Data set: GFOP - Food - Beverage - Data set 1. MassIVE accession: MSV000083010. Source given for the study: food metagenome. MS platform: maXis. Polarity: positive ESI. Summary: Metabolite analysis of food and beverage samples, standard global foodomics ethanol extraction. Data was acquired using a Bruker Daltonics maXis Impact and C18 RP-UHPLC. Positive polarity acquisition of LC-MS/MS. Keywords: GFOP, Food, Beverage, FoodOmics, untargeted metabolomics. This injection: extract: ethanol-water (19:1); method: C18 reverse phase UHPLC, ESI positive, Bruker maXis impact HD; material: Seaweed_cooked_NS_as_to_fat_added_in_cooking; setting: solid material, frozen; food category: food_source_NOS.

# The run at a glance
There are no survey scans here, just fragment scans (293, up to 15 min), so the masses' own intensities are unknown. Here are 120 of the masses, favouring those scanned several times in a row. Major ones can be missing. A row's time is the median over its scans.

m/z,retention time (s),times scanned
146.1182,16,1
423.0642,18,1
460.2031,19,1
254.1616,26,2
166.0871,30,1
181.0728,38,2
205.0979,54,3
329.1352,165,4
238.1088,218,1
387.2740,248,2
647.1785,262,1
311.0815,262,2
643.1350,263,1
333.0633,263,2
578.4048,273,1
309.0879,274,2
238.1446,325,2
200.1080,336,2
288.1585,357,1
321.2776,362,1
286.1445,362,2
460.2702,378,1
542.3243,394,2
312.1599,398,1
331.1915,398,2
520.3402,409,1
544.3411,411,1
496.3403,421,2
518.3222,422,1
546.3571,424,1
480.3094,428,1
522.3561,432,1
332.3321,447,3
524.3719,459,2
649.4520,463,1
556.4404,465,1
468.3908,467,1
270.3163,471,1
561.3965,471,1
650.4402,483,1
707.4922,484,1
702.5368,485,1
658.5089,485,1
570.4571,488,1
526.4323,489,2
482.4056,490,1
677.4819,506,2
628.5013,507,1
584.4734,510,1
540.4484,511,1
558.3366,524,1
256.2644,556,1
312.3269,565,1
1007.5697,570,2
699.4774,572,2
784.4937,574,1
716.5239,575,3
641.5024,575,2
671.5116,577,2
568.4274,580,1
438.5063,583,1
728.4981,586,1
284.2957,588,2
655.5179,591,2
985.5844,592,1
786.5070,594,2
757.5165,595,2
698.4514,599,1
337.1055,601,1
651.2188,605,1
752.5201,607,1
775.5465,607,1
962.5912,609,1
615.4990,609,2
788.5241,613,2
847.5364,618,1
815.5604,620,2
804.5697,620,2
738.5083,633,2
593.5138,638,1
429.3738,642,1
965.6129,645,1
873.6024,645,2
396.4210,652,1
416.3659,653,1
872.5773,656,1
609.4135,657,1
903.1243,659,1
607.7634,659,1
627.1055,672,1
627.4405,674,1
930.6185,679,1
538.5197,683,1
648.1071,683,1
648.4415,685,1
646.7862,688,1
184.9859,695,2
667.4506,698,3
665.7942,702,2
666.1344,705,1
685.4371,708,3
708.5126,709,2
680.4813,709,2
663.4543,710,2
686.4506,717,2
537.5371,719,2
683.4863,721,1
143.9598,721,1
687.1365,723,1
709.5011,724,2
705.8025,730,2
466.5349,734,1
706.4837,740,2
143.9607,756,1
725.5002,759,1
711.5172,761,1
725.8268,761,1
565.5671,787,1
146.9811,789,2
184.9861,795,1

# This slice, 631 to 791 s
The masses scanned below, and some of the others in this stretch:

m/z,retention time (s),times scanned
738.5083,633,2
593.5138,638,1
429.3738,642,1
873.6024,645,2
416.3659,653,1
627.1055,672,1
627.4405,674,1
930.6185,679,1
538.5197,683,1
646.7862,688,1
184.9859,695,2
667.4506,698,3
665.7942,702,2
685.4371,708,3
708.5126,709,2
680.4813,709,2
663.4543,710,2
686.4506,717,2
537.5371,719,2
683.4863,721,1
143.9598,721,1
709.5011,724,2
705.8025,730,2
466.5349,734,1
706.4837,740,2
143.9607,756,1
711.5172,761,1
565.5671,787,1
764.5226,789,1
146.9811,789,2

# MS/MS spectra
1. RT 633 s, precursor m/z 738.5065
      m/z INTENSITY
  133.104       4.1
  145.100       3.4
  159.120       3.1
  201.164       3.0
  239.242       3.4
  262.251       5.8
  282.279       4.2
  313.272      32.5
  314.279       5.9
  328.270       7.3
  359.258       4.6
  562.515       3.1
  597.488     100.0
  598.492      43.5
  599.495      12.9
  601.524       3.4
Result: Tentative composition C39H74NNaO8P+. Another ion of the same compound would help confirm this.
Assigned peaks: 262.251: C16H33NNa+; 359.258: C21H36NaO3+; 597.488: C37H66NaO4+

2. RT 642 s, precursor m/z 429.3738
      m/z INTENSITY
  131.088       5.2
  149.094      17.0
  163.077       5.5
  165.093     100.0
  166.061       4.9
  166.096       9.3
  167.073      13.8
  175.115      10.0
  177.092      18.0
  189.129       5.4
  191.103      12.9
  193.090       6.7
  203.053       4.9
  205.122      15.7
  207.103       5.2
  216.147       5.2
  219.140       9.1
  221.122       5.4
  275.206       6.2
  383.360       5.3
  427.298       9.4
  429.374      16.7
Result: Ion formula C29H49O2+; adduct and structure open. A better scan would help confirm this.
Assigned peaks: 163.077: C10H11O2+; 165.093: C10H13O2+; 177.092: C11H13O2+; 189.129: C13H17O+; 219.140: C14H19O2+; 429.374: precursor

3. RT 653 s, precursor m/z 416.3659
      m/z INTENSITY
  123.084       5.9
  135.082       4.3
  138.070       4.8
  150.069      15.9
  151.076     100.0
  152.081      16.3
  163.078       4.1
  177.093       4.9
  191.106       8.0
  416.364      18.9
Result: Formula candidates: C24H51NO2P+, score 0.11.

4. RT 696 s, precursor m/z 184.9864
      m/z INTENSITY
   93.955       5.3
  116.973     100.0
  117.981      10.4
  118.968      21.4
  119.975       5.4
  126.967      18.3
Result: Reads as inorganic or metal-containing ion.

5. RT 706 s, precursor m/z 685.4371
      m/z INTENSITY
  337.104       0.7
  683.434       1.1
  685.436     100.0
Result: Ion formula C42H63NaO4P+; adduct and structure open. Another ion of the same compound would help confirm this.

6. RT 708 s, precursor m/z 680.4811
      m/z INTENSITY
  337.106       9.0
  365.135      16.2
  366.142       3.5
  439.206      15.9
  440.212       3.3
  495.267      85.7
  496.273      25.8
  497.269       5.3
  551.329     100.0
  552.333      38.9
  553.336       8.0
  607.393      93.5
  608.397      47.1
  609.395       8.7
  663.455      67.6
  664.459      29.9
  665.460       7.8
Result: Likely Tris(2,4-di-tert-butylphenyl)phosphate, CC(C)(C)c1ccc(OP(=O)(Oc2ccc(C(C)(C)C)cc2C(C)(C)C)Oc2ccc(C(C)(C)C)cc2C(C)(C)C)c(C(C)(C)C)c1 (C42H63O4P, [M+NH4]+).
Assigned peaks: 439.206: C26H32O4P+; 495.267: C30H40O4P+; 551.329: C34H48O4P+; 607.393: C38H56O4P+ loss of C4H11N; 663.455: C42H64O4P+ loss of NH3
Chance of each structure for C42H63O4P [M+NH4]+: Tris(2,4-di-tert-butylphenyl)phosphate, CC(C)(C)c1ccc(OP(=O)(Oc2ccc(C(C)(C)C)cc2C(C)(C)C)Oc2ccc(C(C)(C)C)cc2C(C)(C)C)c(C(C)(C)C)c1 (80%); not listed (20%)

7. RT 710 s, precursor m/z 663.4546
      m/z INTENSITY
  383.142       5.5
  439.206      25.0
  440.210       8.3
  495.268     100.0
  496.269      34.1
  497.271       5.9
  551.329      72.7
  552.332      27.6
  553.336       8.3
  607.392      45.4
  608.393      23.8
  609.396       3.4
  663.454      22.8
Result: Elutes with scan 6, and together they fit one molecule, C42H63O4P, as [M+NH4]+ there and [M+H]+ here. Level 2: Tris(2,4-di-tert-butylphenyl)phosphate | C42H63O4P | [M+H]+ | CC(C)(C)c1ccc(OP(=O)(Oc2ccc(C(C)(C)C)cc2C(C)(C)C)Oc2ccc(C(C)(C)C)cc2C(C)(C)C)c(C(C)(C)C)c1. (Organic phosphoric acids and derivatives).
Assigned peaks: 383.142: C22H24O4P+; 439.206: C26H32O4P+; 495.268: C30H40O4P+; 551.329: C34H48O4P+; 607.392: C38H56O4P+ loss of C4H8; 663.454: precursor

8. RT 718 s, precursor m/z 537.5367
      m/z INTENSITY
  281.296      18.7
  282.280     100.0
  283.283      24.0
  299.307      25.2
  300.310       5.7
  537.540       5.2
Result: [M+H]+ of C34H68N2O2; a weak lead is N-[2-(hexadecanoylamino)ethyl]hexadecanamide, CCCCCCCCCCCCCCCC(=O)NCCNC(=O)CCCCCCCCCCCCCCC or something close to it.
Assigned peaks: 281.296: C18H37N2+; 282.280: C18H36NO+; 299.307: C18H39N2O+; 537.540: precursor

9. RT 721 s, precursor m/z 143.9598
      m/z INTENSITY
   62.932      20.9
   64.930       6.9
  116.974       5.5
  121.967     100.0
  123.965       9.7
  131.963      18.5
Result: Reads as inorganic or metal-containing ion.

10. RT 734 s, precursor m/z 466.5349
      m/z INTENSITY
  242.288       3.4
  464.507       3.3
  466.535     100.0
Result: Tentative composition C32H68N+. A better scan would help confirm this.

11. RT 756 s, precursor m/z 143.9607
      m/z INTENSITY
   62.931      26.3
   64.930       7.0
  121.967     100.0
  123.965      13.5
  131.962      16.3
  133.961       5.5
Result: Reads as inorganic or metal-containing ion.

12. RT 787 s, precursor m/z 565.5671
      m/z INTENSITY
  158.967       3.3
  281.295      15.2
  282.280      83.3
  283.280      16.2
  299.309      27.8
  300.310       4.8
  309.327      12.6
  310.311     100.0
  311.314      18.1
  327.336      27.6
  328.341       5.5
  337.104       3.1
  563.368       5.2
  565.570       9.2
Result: Tentative composition C36H73N2O2+. This spectrum alone may not be enough to confirm it.
Assigned peaks: 281.295: C18H37N2+; 282.280: C18H36NO+; 309.327: C20H41N2+; 310.311: C20H40NO+; 565.570: precursor
Chance of each structure for C36H72N2O2 [M+H]+: N-[2-(hexadecanoylamino)ethyl]octadecanamide, CCCCCCCCCCCCCCCCCC(=O)NCCNC(=O)CCCCCCCCCCCCCCC (11%); CCCCCCCCCCCCCCCC(=O)NCCN(CC)C(=O)CCCCCCCCCCCCCCC (in silico) (5%); not listed (84%)

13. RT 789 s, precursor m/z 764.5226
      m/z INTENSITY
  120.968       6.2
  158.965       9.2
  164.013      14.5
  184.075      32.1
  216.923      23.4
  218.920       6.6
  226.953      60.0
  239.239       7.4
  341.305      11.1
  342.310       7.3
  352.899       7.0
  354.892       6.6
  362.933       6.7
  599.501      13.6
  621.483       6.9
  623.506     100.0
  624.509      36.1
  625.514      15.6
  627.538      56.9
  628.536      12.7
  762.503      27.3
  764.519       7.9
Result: Ion formula C43H75NO8P+; adduct and structure open.

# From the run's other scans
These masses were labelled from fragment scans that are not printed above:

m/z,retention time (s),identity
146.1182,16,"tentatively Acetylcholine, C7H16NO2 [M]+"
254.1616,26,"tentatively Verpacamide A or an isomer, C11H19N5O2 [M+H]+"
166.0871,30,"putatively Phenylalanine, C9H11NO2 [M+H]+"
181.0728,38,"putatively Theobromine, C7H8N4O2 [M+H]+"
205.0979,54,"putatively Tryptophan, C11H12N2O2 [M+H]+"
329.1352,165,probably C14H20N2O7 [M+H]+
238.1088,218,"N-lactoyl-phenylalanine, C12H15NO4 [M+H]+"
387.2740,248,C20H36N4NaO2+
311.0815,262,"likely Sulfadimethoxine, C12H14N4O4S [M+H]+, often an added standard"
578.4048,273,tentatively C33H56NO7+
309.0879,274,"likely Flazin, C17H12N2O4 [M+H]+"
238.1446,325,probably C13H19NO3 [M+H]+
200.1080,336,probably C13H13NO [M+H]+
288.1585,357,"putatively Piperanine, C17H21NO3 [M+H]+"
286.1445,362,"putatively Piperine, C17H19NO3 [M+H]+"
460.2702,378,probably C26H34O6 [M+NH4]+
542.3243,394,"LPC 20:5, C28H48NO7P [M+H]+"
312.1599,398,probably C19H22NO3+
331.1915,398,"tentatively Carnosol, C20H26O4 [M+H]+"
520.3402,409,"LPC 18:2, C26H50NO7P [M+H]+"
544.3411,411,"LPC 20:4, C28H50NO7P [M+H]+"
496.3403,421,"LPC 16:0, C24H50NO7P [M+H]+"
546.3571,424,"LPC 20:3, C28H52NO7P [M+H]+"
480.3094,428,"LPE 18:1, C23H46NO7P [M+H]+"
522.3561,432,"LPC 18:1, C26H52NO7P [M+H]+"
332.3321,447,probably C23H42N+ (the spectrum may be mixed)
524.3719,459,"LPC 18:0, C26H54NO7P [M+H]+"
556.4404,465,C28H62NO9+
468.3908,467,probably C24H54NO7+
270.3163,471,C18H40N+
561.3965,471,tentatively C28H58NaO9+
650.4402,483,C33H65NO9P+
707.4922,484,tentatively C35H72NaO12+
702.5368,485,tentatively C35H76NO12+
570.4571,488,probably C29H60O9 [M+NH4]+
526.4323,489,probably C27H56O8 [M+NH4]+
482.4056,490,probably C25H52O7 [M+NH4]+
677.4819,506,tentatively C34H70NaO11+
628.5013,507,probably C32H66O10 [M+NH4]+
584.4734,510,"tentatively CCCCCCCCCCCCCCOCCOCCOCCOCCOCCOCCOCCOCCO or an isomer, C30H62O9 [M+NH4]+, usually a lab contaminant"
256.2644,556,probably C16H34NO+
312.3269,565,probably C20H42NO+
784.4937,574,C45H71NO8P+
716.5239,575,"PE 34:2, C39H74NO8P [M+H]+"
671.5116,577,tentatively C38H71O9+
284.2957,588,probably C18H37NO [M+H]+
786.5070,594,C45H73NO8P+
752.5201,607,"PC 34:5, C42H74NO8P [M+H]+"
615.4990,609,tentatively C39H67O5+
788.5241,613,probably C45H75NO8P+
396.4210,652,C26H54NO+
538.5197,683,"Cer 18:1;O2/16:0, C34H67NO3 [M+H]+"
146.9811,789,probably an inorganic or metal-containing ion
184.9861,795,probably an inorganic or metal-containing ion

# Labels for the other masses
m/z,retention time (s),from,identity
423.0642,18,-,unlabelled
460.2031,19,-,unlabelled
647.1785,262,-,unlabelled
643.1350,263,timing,"probably [2M+Na]+ of the molecule that gives 311.0815 (likely Sulfadimethoxine), often an added standard"
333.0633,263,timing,"probably [M+Na]+ of the molecule that gives 311.0815 (likely Sulfadimethoxine), often an added standard"
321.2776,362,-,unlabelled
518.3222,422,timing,probably [M+Na]+ of the molecule that gives 496.3403 (LPC 16:0)
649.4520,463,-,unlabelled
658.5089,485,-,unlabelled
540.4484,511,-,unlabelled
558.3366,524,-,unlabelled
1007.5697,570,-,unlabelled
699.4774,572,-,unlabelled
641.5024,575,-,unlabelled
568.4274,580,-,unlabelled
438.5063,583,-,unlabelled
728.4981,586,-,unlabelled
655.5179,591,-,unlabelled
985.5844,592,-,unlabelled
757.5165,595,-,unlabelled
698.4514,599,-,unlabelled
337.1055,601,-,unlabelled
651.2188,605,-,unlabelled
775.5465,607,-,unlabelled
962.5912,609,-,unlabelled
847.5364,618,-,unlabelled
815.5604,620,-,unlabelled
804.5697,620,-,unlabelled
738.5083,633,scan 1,tentatively C39H74NNaO8P+
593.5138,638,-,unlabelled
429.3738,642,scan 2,probably C29H49O2+
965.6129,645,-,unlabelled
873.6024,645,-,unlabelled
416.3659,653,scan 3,unlabelled
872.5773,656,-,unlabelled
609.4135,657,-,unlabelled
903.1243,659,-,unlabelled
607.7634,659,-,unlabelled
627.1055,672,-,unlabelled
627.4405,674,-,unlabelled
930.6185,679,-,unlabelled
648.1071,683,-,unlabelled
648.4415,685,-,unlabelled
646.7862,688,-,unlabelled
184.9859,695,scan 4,probably an inorganic or metal-containing ion
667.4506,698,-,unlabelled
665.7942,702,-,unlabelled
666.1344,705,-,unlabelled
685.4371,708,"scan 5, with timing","probably [M+Na]+ of the molecule that gives 663.4543 (putatively Tris(2,4-di-tert-butylphenyl)phosphate), usually a lab contaminant"
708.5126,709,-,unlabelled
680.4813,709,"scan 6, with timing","probably [M+NH4]+ of the molecule that gives 663.4543 (putatively Tris(2,4-di-tert-butylphenyl)phosphate), usually a lab contaminant"
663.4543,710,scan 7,"putatively Tris(2,4-di-tert-butylphenyl)phosphate, C42H63O4P [M+H]+, usually a lab contaminant"
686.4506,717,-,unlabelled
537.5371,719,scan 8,"tentatively N-[2-(hexadecanoylamino)ethyl]hexadecanamide or an isomer, C34H68N2O2 [M+H]+, usually a lab contaminant"
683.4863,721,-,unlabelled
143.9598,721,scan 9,probably an inorganic or metal-containing ion
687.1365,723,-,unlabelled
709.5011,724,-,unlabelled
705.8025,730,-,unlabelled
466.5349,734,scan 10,tentatively C32H68N+
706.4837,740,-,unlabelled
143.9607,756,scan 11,probably an inorganic or metal-containing ion
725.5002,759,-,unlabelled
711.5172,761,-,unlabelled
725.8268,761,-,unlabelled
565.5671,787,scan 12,tentatively C36H73N2O2+
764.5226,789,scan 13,probably C43H75NO8P+

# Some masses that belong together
- At 262 s, 3 masses probably come from one molecule, likely Sulfadimethoxine (C12H14N4O4S), often an added standard: 311.0815 [M+H]+, 333.0633 [M+Na]+ and 643.1350 [2M+Na]+.
- At 421 s, 2 masses probably come from one molecule, LPC 16:0 (C24H50NO7P): 496.3403 [M+H]+ and 518.3222 [M+Na]+.
- At 710 s, 3 masses probably come from one molecule, putatively Tris(2,4-di-tert-butylphenyl)phosphate (C42H63O4P), usually a lab contaminant: 663.4543 [M+H]+, 685.4371 [M+Na]+ and 680.4813 [M+NH4]+.